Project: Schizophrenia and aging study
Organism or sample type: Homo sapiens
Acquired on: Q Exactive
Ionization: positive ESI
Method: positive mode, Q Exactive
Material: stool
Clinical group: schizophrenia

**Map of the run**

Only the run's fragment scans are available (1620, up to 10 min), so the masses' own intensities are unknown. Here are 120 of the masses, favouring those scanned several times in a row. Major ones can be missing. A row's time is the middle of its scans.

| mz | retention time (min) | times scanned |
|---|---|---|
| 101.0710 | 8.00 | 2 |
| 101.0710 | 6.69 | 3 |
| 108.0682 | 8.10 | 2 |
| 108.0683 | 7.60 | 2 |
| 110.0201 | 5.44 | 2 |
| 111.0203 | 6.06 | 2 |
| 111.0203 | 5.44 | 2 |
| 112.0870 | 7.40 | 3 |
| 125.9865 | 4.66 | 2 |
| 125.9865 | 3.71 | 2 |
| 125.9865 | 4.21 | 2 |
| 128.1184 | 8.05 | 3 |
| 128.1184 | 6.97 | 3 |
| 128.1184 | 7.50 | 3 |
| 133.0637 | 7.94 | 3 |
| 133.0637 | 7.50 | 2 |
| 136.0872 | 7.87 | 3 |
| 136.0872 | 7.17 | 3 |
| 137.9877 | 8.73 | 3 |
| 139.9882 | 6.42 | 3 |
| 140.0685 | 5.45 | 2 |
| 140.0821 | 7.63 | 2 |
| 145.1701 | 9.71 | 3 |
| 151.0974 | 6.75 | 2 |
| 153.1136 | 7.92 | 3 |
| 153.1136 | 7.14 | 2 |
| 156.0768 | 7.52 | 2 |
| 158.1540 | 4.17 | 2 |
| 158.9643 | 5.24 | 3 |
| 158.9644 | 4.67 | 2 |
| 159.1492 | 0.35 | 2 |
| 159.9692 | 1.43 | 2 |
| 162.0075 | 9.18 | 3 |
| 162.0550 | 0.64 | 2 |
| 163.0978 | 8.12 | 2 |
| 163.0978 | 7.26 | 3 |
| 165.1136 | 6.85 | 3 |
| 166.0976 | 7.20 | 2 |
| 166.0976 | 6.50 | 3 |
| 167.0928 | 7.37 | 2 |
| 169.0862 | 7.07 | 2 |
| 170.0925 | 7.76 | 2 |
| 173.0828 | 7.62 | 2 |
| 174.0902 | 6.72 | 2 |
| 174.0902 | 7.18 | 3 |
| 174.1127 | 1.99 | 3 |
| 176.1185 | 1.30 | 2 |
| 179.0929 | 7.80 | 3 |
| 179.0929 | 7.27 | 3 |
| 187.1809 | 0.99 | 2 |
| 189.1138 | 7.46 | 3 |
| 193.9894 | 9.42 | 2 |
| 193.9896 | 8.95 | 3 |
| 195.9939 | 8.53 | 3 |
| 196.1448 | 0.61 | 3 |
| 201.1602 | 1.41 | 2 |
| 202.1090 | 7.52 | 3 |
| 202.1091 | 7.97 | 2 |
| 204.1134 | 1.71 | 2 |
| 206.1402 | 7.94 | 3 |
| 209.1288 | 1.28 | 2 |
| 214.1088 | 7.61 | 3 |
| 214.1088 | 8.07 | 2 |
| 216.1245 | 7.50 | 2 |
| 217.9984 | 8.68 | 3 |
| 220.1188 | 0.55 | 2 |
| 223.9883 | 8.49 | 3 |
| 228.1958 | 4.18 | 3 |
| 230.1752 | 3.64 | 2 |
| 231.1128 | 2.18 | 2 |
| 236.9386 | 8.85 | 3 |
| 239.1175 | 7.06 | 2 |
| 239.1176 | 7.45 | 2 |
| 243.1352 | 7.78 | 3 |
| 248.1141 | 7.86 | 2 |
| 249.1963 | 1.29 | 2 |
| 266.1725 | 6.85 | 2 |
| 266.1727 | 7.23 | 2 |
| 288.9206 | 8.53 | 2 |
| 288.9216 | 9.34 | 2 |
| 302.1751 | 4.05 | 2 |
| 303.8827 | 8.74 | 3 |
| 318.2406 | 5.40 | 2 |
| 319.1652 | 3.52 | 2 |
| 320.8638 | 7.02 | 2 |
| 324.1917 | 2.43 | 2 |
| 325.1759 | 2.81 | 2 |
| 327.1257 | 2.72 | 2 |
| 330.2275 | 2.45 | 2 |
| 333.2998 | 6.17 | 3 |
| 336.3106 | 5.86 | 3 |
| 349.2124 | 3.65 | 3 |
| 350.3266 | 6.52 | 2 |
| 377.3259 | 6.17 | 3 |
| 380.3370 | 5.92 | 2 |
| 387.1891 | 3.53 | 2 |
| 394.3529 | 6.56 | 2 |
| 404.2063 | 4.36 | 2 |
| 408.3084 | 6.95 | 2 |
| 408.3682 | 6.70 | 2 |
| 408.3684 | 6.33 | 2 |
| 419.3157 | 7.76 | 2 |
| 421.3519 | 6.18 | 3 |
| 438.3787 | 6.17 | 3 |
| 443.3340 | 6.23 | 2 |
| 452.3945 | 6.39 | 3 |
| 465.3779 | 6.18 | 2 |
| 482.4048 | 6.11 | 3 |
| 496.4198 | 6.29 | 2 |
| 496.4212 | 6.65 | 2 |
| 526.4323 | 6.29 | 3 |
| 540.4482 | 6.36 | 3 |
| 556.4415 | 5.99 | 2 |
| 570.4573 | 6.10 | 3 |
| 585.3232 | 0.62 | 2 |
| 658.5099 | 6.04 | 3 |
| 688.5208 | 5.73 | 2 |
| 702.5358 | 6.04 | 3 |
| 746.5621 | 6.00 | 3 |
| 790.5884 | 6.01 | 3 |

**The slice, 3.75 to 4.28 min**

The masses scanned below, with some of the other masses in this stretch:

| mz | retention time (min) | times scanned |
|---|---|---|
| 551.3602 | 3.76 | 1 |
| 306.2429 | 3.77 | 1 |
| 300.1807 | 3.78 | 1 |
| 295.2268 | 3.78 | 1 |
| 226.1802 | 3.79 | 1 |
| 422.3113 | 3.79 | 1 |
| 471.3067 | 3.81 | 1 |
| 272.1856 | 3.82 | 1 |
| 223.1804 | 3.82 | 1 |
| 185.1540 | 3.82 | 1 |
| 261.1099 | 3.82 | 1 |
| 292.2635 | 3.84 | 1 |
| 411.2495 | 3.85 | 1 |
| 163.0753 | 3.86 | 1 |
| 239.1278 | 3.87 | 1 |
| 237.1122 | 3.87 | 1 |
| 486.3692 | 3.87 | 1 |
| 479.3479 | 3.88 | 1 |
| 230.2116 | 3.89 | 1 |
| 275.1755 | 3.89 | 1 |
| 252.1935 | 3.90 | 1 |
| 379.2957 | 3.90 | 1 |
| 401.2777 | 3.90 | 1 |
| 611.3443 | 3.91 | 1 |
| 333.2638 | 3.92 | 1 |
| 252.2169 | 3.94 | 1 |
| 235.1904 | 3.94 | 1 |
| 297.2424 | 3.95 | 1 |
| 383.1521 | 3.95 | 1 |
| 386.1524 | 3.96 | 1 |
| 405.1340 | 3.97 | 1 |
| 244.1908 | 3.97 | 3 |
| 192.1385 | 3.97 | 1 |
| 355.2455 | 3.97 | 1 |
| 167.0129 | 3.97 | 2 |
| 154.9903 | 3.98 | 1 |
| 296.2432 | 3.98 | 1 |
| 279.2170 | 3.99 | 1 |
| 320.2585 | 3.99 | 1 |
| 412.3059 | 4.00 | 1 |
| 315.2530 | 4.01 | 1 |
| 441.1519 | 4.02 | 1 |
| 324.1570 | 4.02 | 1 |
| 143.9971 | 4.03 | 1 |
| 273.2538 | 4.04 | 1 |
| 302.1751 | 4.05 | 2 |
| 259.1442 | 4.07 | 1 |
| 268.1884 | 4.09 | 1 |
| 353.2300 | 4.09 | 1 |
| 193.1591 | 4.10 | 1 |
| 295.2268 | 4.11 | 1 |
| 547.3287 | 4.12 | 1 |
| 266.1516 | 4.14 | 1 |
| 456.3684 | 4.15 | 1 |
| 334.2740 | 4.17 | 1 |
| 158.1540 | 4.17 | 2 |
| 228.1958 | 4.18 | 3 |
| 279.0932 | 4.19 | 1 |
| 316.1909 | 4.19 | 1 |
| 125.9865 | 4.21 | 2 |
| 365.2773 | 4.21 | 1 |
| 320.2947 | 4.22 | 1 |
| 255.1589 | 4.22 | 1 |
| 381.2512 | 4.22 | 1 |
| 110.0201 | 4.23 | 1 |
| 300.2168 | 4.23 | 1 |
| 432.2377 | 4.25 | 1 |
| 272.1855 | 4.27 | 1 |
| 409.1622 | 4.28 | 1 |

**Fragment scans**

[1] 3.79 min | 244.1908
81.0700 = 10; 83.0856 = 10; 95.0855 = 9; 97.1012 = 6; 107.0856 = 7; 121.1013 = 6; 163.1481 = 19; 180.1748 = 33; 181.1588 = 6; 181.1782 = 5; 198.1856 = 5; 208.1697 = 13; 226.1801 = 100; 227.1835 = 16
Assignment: C13H26NO3+; most likely C13H25NO3 as [M+H]+. No structure assigned. Confidence 0.98. Class: Fatty Acyls.
Peak formulas, by exact mass: 81.0700 C6H9+; 83.0856 C6H11+; 95.0855 C7H11+; 97.1012 C7H13+; 107.0856 C8H11+; 121.1013 C9H13+; 163.1481 C12H19+; 180.1748 C12H22N+ loss of CH2O2 + H2O; 181.1588 C12H21O+ loss of CH5NO2; 198.1856 C12H24NO+ loss of CH2O2; 208.1697 C13H22NO+ loss of 2 H2O; 226.1801 C13H24NO2+ loss of H2O
Possible structures for C13H25NO3 [M+H]+ (probability): 13-amino-13-oxotridecanoic acid, NC(=O)CCCCCCCCCCCC(=O)O (in silico), p=21%; other, p=79%

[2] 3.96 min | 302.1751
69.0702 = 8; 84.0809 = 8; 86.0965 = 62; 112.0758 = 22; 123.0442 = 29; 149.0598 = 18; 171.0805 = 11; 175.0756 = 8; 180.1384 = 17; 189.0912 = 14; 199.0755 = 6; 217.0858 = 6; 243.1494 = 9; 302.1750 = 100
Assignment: C18H24NO3+; most likely C18H23NO3 as [M+H]+. No structure assigned. Confidence 0.93.
Peak formulas, by exact mass: 69.0702 C5H9+; 84.0809 C5H10N+; 86.0965 C5H12N+; 112.0758 C6H10NO+; 123.0442 C7H7O2+; 149.0598 C9H9O2+; 171.0805 C12H11O+; 175.0756 C11H11O2+; 180.1384 C11H18NO+; 189.0912 C12H13O2+; 199.0755 C13H11O2+; 217.0858 C13H13O3+ loss of C5H11N; 302.1750 C18H24NO3+ (precursor)
Possible structures for C18H23NO3 [M+H]+ (probability): O=C(C=CC=CCCc1ccc(O)c(O)c1)N1CCCCC1 (in silico), p=22%; other, p=78%

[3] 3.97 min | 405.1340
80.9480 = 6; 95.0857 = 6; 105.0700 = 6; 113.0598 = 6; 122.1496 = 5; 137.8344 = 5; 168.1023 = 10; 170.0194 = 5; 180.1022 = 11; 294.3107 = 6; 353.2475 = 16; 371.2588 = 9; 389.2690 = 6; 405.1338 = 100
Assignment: Ion formula probably C22H23ClN2NaO2+.

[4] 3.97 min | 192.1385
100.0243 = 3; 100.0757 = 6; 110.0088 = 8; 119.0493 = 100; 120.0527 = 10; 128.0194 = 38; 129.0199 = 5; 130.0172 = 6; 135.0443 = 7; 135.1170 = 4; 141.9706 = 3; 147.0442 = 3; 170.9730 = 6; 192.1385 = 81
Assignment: Composition C12H18NO+; not identified further. Confidence 1.00. Class: Benzene and substituted derivatives.
Peak formulas, by exact mass: 100.0757 C5H10NO+ loss of C7H8; 119.0493 C8H7O+ loss of C4H11N; 135.1170 C10H15+ loss of C2H3NO; 192.1385 C12H18NO+ (precursor)

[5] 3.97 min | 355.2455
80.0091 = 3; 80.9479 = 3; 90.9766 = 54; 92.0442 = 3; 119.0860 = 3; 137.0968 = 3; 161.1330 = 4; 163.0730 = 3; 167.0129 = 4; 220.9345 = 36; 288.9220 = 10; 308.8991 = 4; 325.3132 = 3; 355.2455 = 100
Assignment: Composition C18H36NaO5+; not identified further. This ion alone may not settle the call. Some main peaks are unassigned, so the spectrum may be mixed.

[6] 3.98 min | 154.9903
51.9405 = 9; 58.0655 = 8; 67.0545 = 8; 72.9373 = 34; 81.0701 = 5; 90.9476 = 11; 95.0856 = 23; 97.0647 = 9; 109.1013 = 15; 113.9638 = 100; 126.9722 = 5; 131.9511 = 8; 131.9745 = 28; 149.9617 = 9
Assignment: Probably not a sample metabolite as such: iron adduct ion, FeC4H7N2O+. Confidence 0.96.

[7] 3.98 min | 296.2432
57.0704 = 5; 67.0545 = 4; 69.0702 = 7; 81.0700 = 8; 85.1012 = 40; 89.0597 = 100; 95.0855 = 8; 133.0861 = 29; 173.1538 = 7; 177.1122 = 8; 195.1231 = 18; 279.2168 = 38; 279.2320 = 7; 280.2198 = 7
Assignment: C14H34NO5+; most likely C14H30O5 as [M+NH4]+. No structure assigned. Confidence 0.97. Class: Organooxygen compounds.
Peak formulas, by exact mass: 57.0704 C4H9+; 67.0545 C5H7+; 69.0702 C5H9+; 81.0700 C6H9+; 85.1012 C6H13+; 89.0597 C4H9O2+; 95.0855 C7H11+; 133.0861 C6H13O3+; 195.1231 C8H19O5+; 279.2168 C14H31O5+ loss of NH3
Possible structures for C14H30O5 [M+NH4]+ (probability): 2-[2-[2-[2-(4-methylpentoxy)ethoxy]ethoxy]ethoxy]ethanol, CC(C)CCCOCCOCCOCCOCCO, p=12%; 2-[2-[2-[2-(3-methylpentoxy)ethoxy]ethoxy]ethoxy]ethanol, CCC(C)CCOCCOCCOCCOCCO, p=5%; 2-[2-[2-(2-hexoxyethoxy)ethoxy]ethoxy]ethanol, CCCCCCOCCOCCOCCOCCO (in silico), p=4%; other, p=79%

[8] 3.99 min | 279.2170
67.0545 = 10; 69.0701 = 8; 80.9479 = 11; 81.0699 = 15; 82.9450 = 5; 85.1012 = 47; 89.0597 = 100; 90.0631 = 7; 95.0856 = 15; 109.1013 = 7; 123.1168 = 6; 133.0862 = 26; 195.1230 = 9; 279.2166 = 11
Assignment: Appears at about the same time as scan 7, and together they fit one molecule, C14H30O5, as [M+NH4]+ there and [M+H]+ here. That would make the ion C14H31O5+.
Peak formulas, by exact mass: 67.0545 C5H7+; 69.0701 C5H9+; 81.0699 C6H9+; 85.1012 C6H13+; 89.0597 C4H9O2+; 95.0856 C7H11+; 109.1013 C8H13+; 123.1168 C9H15+; 133.0862 C6H13O3+; 195.1230 C8H19O5+ loss of C6H12; 279.2166 C14H31O5+ (precursor)

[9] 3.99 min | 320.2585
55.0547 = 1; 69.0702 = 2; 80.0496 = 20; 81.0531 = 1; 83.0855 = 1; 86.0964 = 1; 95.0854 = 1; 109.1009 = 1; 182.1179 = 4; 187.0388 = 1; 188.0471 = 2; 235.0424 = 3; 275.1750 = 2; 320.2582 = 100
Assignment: C20H34NO2+; most likely C20H34NO2 as [M]+. No structure assigned. Confidence 0.74.
Peak formulas, by exact mass: 55.0547 C4H7+; 69.0702 C5H9+; 80.0496 C5H6N+; 83.0855 C6H11+; 86.0964 C5H12N+; 95.0854 C7H11+; 109.1009 C8H13+; 182.1179 C10H16NO2+; 320.2582 C20H34NO2+ (precursor)
Possible structures for C20H34NO2 [M]+ (probability): 15-pyridin-1-ium-1-ylpentadecanoic acid, O=C(O)CCCCCCCCCCCCCC[n+]1ccccc1, p=48%; other, p=52%

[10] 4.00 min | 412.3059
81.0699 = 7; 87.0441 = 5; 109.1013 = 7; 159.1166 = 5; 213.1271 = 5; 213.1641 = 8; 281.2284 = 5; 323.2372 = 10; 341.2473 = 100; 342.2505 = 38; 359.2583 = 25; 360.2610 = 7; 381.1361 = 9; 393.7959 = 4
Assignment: Tentatively Norcholic acid, CC(CC(=O)O)C1CCC2C3C(O)CC4CC(O)CCC4(C)C3CC(O)C12C (C23H38O5, [M+NH4]+). Confidence 0.60. Class: Steroids and steroid derivatives.
Peak formulas, by exact mass: 81.0699 C6H9+; 87.0441 C4H7O2+; 109.1013 C8H13+; 159.1166 C12H15+; 213.1271 C15H17O+; 213.1641 C16H21+; 323.2372 C23H31O+; 341.2473 C23H33O2+; 359.2583 C23H35O3+ loss of 2 H2O + NH3
Possible structures for C23H38O5 [M+NH4]+ (probability): Norcholic acid, CC(CC(=O)O)C1CCC2C3C(O)CC4CC(O)CCC4(C)C3CC(O)C12C, p=60%; Noravicholic acid, CC(CC(=O)O)C1C(O)CC2C3C(O)CC4CC(O)CCC4(C)C3CCC21C, p=8%; CC(CCC(=O)O)C1CCC2C1C(O)CC1C2C(O)CC2CC(O)CCC21C, p=5%; CC12CCC(O)CC1CC(O)C1C2CC(O)C2(C)C(CCCC(=O)O)CCC12, p=3%; CC(CCC(=O)O)C1CCC2C3C(O)CC4CC(O)CCC4C3CC(O)C12C, p=3%; other, p=21%

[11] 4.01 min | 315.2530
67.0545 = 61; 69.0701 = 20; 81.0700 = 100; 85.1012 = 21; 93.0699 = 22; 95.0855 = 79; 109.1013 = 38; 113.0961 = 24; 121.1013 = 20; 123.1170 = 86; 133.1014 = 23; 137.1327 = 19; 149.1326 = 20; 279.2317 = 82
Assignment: C18H35O4+; most likely C18H34O4 as [M+H]+. No structure assigned. Confidence 0.77.
Peak formulas, by exact mass: 67.0545 C5H7+; 69.0701 C5H9+; 81.0700 C6H9+; 85.1012 C6H13+; 93.0699 C7H9+; 95.0855 C7H11+; 109.1013 C8H13+; 113.0961 C7H13O+; 121.1013 C9H13+; 123.1170 C9H15+; 133.1014 C10H13+; 137.1327 C10H17+; 149.1326 C11H17+; 279.2317 C18H31O2+ loss of 2 H2O
Possible structures for C18H34O4 [M+H]+ (probability): 18-hydroxy-(9,10)-epoxy-octadecanoate, O=C(O)CCCCCCCC1OC1CCCCCCCCO, p=10%; other, p=90%

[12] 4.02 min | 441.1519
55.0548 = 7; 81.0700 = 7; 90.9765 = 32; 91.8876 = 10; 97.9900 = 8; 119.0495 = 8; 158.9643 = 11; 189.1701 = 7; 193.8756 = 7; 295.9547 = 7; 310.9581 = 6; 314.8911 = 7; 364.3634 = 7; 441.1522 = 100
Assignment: Ion formula probably C22H26NaO8+. A better scan would help confirm this.

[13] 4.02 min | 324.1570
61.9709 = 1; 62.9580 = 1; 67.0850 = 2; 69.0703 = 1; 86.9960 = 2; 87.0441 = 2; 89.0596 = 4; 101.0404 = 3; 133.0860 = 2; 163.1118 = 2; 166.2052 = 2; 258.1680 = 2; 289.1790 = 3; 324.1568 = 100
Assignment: Comes out with scan 2, and the two masses fit one molecule, C18H23NO3, as [M+H]+ there and [M+Na]+ here. So this ion is probably C18H23NNaO3+.
Peak formulas, by exact mass: 69.0703 C5H9+; 87.0441 C4H7O2+; 163.1118 C11H15O+; 324.1568 C18H23NNaO3+ (precursor)

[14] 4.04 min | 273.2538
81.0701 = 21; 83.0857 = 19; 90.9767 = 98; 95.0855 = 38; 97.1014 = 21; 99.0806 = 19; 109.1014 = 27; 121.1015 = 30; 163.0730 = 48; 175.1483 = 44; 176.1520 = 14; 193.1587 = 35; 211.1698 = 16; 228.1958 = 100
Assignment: Neutral losses: C2H7N to 228.1958. Low-mass fragments fit 109.1014 C8H13+, 99.0806 C6H11O+, 97.1014 C7H13+, 95.0855 C7H11+, 83.0857 C6H11+, 81.0701 C6H9+.

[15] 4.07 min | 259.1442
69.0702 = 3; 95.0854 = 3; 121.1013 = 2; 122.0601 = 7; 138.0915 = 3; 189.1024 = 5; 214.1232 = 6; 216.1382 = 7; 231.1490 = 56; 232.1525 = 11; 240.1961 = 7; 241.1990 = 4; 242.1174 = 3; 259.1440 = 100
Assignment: Composition C15H19N2O2+; not identified further. Confidence 0.99.
Peak formulas, by exact mass: 69.0702 C5H9+; 95.0854 C7H11+; 121.1013 C9H13+; 122.0601 C7H8NO+; 138.0915 C8H12NO+; 189.1024 C11H13N2O+ loss of C4H6O; 214.1232 C14H16NO+ loss of CH3NO; 216.1382 C14H18NO+ loss of HNCO; 231.1490 C14H19N2O+ loss of CO; 242.1174 C15H16NO2+ loss of NH3; 259.1440 C15H19N2O2+ (precursor)

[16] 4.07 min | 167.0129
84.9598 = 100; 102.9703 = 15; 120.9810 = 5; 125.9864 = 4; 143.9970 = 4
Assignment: Reads as inorganic or metal-containing ion. Confidence 0.80.

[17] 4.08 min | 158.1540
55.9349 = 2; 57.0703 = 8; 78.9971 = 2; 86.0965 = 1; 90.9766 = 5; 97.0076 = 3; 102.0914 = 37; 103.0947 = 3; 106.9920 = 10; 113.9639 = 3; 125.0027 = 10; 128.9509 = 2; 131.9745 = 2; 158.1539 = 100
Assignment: Composition C9H20NO+; not identified further. Confidence 1.00.
Peak formulas, by exact mass: 57.0703 C4H9+; 102.0914 C5H12NO+ loss of C4H8; 158.1539 C9H20NO+ (precursor)

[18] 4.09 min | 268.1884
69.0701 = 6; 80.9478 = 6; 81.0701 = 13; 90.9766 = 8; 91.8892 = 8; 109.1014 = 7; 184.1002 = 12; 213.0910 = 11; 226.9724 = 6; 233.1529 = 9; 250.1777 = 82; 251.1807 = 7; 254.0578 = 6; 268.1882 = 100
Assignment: Neutral losses: H2O to 250.1777. Low-mass fragments fit 69.0701 C5H9+.

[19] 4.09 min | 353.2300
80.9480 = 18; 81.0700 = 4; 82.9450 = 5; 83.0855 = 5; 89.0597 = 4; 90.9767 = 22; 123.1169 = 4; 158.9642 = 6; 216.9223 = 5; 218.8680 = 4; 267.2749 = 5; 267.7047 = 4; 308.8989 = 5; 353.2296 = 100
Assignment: Ion formula probably C18H34NaO5+. A better scan would help confirm this.

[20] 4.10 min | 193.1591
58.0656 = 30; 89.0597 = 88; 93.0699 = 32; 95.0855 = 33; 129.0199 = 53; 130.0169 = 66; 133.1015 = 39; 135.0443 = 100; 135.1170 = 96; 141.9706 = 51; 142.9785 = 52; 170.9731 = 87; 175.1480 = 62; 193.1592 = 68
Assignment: Ion formula probably C13H21O+. Some main peaks are unassigned, so the spectrum may be mixed.

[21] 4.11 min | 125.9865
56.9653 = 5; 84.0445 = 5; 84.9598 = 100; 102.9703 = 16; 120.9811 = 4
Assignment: Probably not a sample metabolite as such: calcium adduct ion, CaC3H4NO2+. Confidence 0.65.

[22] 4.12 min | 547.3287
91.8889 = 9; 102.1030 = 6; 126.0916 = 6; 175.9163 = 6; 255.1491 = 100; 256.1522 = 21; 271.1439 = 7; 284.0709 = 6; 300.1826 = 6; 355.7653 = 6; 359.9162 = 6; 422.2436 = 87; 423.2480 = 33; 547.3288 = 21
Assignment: C32H43N4O4+; most likely C32H42N4O4 as [M+H]+. No structure assigned. Confidence 0.77. Class: Tetrapyrroles and derivatives.
Peak formulas, by exact mass: 102.1030 C4H12N3+; 126.0916 C7H12NO+; 255.1491 C16H19N2O+; 271.1439 C16H19N2O2+; 284.0709 C19H10NO2+; 422.2436 C25H32N3O3+; 547.3288 C32H43N4O4+ (precursor)

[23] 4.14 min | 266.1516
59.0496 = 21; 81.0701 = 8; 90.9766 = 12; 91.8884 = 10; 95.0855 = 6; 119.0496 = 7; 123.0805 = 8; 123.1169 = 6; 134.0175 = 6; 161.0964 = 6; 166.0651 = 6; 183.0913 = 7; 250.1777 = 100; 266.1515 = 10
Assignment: Composition C13H25KNO2+; not identified further. This ion alone may not settle the call. Some main peaks are unassigned, so the spectrum may be mixed.

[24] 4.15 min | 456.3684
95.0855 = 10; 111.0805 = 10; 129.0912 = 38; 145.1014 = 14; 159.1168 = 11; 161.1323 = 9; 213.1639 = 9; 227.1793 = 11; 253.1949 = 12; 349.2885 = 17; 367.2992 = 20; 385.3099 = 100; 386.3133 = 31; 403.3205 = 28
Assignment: [M+NH4]+ of C26H46O5; a weak lead is CC(O)C(O)CCC(C)C1CCC2C3C(O)CC4CC(O)CCC4(C)C3CC(O)C12C or something close to it. Confidence 0.52. Class: Steroids and steroid derivatives.
Peak formulas, by exact mass: 95.0855 C7H11+; 111.0805 C7H11O+; 129.0912 C7H13O2+; 145.1014 C11H13+; 159.1168 C12H15+; 161.1323 C12H17+; 213.1639 C16H21+; 227.1793 C17H23+; 367.2992 C26H39O+; 385.3099 C26H41O2+; 403.3205 C26H43O3+ loss of 2 H2O + NH3
Possible structures for C26H46O5 [M+NH4]+ (probability): CC(O)C(O)CCC(C)C1CCC2C3C(O)CC4CC(O)CCC4(C)C3CC(O)C12C, p=22%; CC(CCC(O)CCO)C1CCC2C3C(O)CC4CC(O)CCC4(C)C3CC(O)C12C, p=13%; other, p=65%

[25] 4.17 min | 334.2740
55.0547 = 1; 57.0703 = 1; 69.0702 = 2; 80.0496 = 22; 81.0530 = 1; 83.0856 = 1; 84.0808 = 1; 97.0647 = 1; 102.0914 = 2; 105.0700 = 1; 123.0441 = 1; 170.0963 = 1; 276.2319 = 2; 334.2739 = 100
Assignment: [M]+ of C21H36NO2; probably 16-pyridin-1-ium-1-ylhexadecanoic acid, O=C(O)CCCCCCCCCCCCCCC[n+]1ccccc1 or a near isomer. Confidence 0.71.
Peak formulas, by exact mass: 57.0703 C4H9+; 69.0702 C5H9+; 80.0496 C5H6N+; 83.0856 C6H11+; 102.0914 C5H12NO+; 105.0700 C8H9+; 123.0441 C7H7O2+; 170.0963 C12H12N+; 276.2319 C18H30NO+ loss of C3H6O; 334.2739 C21H36NO2+ (precursor)

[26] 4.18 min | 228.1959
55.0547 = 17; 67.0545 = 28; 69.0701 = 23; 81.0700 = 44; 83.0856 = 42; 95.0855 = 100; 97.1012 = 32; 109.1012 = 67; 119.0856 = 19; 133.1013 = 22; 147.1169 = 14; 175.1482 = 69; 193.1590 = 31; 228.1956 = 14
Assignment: Composition C13H26NO2+; not identified further. Confidence 1.00. Class: Fatty Acyls.
Peak formulas, by exact mass: 55.0547 C4H7+; 67.0545 C5H7+; 69.0701 C5H9+; 81.0700 C6H9+; 83.0856 C6H11+; 95.0855 C7H11+; 97.1012 C7H13+; 109.1012 C8H13+; 119.0856 C9H11+; 133.1013 C10H13+; 147.1169 C11H15+; 175.1482 C13H19+ loss of 2 H2O + NH3; 193.1590 C13H21O+ loss of H2O + NH3; 228.1956 C13H26NO2+ (precursor)

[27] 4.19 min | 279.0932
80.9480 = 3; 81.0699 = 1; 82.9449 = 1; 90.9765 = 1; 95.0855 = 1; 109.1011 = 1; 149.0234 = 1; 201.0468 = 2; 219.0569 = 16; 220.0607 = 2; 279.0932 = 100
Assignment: Ion formula probably C18H16OP+.

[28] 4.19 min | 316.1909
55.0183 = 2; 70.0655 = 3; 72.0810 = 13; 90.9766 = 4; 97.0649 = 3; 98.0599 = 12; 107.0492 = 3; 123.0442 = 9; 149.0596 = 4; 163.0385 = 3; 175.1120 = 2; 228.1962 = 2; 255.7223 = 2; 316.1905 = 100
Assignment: C19H26NO3+; most likely C19H25NO3 as [M+H]+. No structure assigned. Confidence 0.78.
Peak formulas, by exact mass: 55.0183 C3H3O+; 70.0655 C4H8N+; 72.0810 C4H10N+; 97.0649 C6H9O+; 98.0599 C5H8NO+; 107.0492 C7H7O+; 123.0442 C7H7O2+; 149.0596 C9H9O2+; 163.0385 C9H7O3+; 175.1120 C12H15O+; 316.1905 C19H26NO3+ (precursor)
Possible structures for C19H25NO3 [M+H]+ (probability): O=C(C=CCCCCC=Cc1ccc(O)c(O)c1)N1CCCC1 (in silico), p=12%; O=C(CCCCCC=Cc1ccc2c(c1)OCO2)N1CCCC1 (in silico), p=4%; other, p=84%

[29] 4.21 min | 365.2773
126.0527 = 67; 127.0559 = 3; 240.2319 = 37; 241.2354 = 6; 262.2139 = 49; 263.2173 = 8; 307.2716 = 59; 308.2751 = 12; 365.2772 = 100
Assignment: Lauramidopropyl betaine, CCCCCCCCCCCC(=O)NCCC[N+](C)(C)CC(=O)[O-] or a close isomer (C19H38N2O3, [M+Na]+). Confidence 0.93. Class: Carboxylic acids and derivatives.
Peak formulas, by exact mass: 126.0527 C4H9NNaO2+; 240.2319 C15H30NO+; 262.2139 C15H29NNaO+; 307.2716 C17H36N2NaO+ loss of C2H2O2; 365.2772 C19H38N2NaO3+ (precursor)

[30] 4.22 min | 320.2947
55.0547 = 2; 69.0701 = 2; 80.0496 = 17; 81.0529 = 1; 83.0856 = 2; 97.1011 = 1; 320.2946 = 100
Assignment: C21H38NO+; most likely C21H38NO as [M]+. No structure assigned. Confidence 0.85. Class: Pyridines and derivatives.
Peak formulas, by exact mass: 55.0547 C4H7+; 69.0701 C5H9+; 80.0496 C5H6N+; 83.0856 C6H11+; 320.2946 C21H38NO+ (precursor)
Possible structures for C21H38NO [M]+ (probability): 16-pyridin-1-ium-1-ylhexadecan-1-ol, OCCCCCCCCCCCCCCCC[n+]1ccccc1, p=16%; other, p=84%

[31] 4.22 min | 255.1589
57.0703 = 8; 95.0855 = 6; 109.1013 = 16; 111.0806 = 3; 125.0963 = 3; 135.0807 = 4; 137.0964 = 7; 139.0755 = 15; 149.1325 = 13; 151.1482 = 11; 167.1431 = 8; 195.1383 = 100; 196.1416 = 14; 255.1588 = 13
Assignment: Composition C14H23O4+; not identified further. Confidence 0.99.
Peak formulas, by exact mass: 57.0703 C4H9+; 95.0855 C7H11+; 109.1013 C8H13+; 135.0807 C9H11O+; 137.0964 C9H13O+; 139.0755 C8H11O2+; 149.1325 C11H17+; 151.1482 C11H19+; 167.1431 C11H19O+ loss of C3H4O3; 195.1383 C12H19O2+ loss of C2H4O2; 255.1588 C14H23O4+ (precursor)

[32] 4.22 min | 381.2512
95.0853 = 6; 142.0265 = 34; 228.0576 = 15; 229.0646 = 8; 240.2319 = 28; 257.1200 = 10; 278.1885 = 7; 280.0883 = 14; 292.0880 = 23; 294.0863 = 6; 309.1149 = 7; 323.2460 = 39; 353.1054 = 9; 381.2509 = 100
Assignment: Appears at about the same time as scan 29, and the two masses fit one molecule, C19H38N2O3, as [M+Na]+ there and [M+K]+ here. Going by this scan only: Neutral losses: C2H8NO4P to 240.2319. Low-mass fragments fit 95.0853 C7H11+.

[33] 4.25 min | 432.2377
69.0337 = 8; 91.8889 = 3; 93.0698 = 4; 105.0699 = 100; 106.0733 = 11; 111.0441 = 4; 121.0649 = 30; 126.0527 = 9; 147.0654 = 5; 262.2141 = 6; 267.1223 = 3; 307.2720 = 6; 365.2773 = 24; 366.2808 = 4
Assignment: Ion formula probably C24H34NO6+. Confidence 0.85.
Peak formulas, by exact mass: 69.0337 C4H5O+; 105.0699 C8H9+; 121.0649 C8H9O+; 147.0654 C6H11O4+

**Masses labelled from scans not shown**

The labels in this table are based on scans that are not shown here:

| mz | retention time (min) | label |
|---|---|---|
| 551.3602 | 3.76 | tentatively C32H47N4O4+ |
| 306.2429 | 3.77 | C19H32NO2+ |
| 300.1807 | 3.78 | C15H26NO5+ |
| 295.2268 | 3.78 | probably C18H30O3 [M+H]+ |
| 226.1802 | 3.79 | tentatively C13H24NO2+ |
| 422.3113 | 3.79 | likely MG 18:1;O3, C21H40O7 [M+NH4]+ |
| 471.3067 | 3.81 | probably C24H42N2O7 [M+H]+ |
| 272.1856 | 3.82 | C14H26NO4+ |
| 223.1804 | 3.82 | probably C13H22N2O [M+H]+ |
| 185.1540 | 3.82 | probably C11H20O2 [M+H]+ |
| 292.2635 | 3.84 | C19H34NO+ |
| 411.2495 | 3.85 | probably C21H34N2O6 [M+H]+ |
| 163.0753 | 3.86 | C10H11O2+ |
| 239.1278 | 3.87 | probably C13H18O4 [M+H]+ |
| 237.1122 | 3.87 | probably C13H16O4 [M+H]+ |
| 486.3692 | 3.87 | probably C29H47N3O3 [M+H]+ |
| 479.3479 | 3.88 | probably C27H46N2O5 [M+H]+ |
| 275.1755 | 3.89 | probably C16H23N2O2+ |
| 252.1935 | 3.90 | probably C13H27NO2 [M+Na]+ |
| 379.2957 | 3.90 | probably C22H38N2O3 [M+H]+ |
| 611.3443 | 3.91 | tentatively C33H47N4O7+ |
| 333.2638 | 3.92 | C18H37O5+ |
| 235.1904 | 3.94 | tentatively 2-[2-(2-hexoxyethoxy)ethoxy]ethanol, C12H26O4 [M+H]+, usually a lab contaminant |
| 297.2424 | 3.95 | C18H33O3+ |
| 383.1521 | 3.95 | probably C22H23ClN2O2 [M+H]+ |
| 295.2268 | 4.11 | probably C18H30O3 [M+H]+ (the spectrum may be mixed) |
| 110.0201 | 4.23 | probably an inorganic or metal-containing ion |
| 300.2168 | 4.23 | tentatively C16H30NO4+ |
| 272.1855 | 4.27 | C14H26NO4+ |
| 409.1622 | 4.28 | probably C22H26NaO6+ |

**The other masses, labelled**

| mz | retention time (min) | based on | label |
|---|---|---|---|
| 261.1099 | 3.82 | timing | probably [M+Na]+ of the molecule that gives 239.1278 (C13H18O4) |
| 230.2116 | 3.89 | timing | probably [M+H]+ of the molecule that gives 252.1935 (C13H27NO2) |
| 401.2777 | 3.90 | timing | probably [M+Na]+ of the molecule that gives 379.2957 (C22H38N2O3) |
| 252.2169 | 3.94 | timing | probably [M+NH4]+ of the molecule that gives 235.1904 (tentatively 2-[2-(2-hexoxyethoxy)ethoxy]ethanol), usually a lab contaminant |
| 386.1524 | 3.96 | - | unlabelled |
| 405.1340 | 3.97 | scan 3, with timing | probably [M+Na]+ of the molecule that gives 383.1521 (C22H23ClN2O2) |
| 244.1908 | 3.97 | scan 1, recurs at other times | probably C13H25NO3 [M+H]+ (perhaps background, or a peak's tail) |
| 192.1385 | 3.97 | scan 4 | C12H18NO+ |
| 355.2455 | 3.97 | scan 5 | probably C18H36NaO5+ (the spectrum may be mixed) |
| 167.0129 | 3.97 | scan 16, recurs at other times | probably an inorganic or metal-containing ion (perhaps background, or a peak's tail) |
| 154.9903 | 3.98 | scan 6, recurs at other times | probably an iron adduct ion (perhaps background, or a peak's tail) |
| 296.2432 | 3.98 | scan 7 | probably C14H30O5 [M+NH4]+ |
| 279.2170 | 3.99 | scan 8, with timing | probably [M+H]+ of the molecule that gives 296.2432 (C14H30O5) |
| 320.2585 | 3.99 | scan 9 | probably C20H34NO2 [M]+ |
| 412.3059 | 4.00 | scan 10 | tentatively Norcholic acid, C23H38O5 [M+NH4]+ |
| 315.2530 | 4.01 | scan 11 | probably C18H34O4 [M+H]+ |
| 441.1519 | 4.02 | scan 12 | tentatively C22H26NaO8+ |
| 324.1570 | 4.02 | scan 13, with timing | probably [M+Na]+ of the molecule that gives 302.1751 (C18H23NO3) |
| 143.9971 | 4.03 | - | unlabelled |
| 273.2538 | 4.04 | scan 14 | unlabelled |
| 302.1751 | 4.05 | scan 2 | probably C18H23NO3 [M+H]+ |
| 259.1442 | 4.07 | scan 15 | C15H19N2O2+ |
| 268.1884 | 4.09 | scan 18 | unlabelled |
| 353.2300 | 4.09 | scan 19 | tentatively C18H34NaO5+ |
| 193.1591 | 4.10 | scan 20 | tentatively C13H21O+ (the spectrum may be mixed) |
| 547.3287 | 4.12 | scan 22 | probably C32H42N4O4 [M+H]+ |
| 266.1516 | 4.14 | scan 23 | probably C13H25KNO2+ (the spectrum may be mixed) |
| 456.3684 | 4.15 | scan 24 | tentatively CC(O)C(O)CCC(C)C1CCC2C3C(O)CC4CC(O)CCC4(C)C3CC(O)C12C or an isomer, C26H46O5 [M+NH4]+ |
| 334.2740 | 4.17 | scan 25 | likely 16-pyridin-1-ium-1-ylhexadecanoic acid or an isomer, C21H36NO2 [M]+ |
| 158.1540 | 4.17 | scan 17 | C9H20NO+ |
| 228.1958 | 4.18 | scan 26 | C13H26NO2+ |
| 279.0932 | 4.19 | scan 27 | tentatively C18H16OP+ |
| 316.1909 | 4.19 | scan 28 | probably C19H25NO3 [M+H]+ |
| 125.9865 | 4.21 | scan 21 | probably a calcium adduct ion |
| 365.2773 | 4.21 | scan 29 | Lauramidopropyl betaine or an isomer, C19H38N2O3 [M+Na]+, usually a lab contaminant |
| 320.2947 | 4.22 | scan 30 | probably C21H38NO [M]+ |
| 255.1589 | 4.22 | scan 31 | C14H23O4+ |
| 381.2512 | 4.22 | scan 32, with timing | probably [M+K]+ of the molecule that gives 365.2773 (Lauramidopropyl betaine or an isomer), usually a lab contaminant |
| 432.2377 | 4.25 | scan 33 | tentatively C24H34NO6+ |

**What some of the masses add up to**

- At 3.87 min, 2 masses probably come from one molecule, C13H18O4: 239.1278 [M+H]+ and 261.1099 [M+Na]+.
- At 3.90 min, 2 masses probably come from one molecule, C13H27NO2: 252.1935 [M+Na]+ and 230.2116 [M+H]+.
- At 3.90 min, 2 masses probably come from one molecule, C22H38N2O3: 379.2957 [M+H]+ and 401.2777 [M+Na]+.
- At 3.94 min, 2 masses probably come from one molecule, tentatively 2-[2-(2-hexoxyethoxy)ethoxy]ethanol (C12H26O4), usually a lab contaminant: 235.1904 [M+H]+ and 252.2169 [M+NH4]+.
- At 3.95 min, 2 masses probably come from one molecule, C22H23ClN2O2: 383.1521 [M+H]+ and 405.1340 [M+Na]+.
- At 3.98 min, 2 masses probably come from one molecule, C14H30O5: 296.2432 [M+NH4]+ and 279.2170 [M+H]+.
- At 4.05 min, 2 masses probably come from one molecule, C18H23NO3: 302.1751 [M+H]+ and 324.1570 [M+Na]+.
- At 4.21 min, 2 masses probably come from one molecule, Lauramidopropyl betaine or an isomer (C19H38N2O3), usually a lab contaminant: 365.2773 [M+Na]+ and 381.2512 [M+K]+.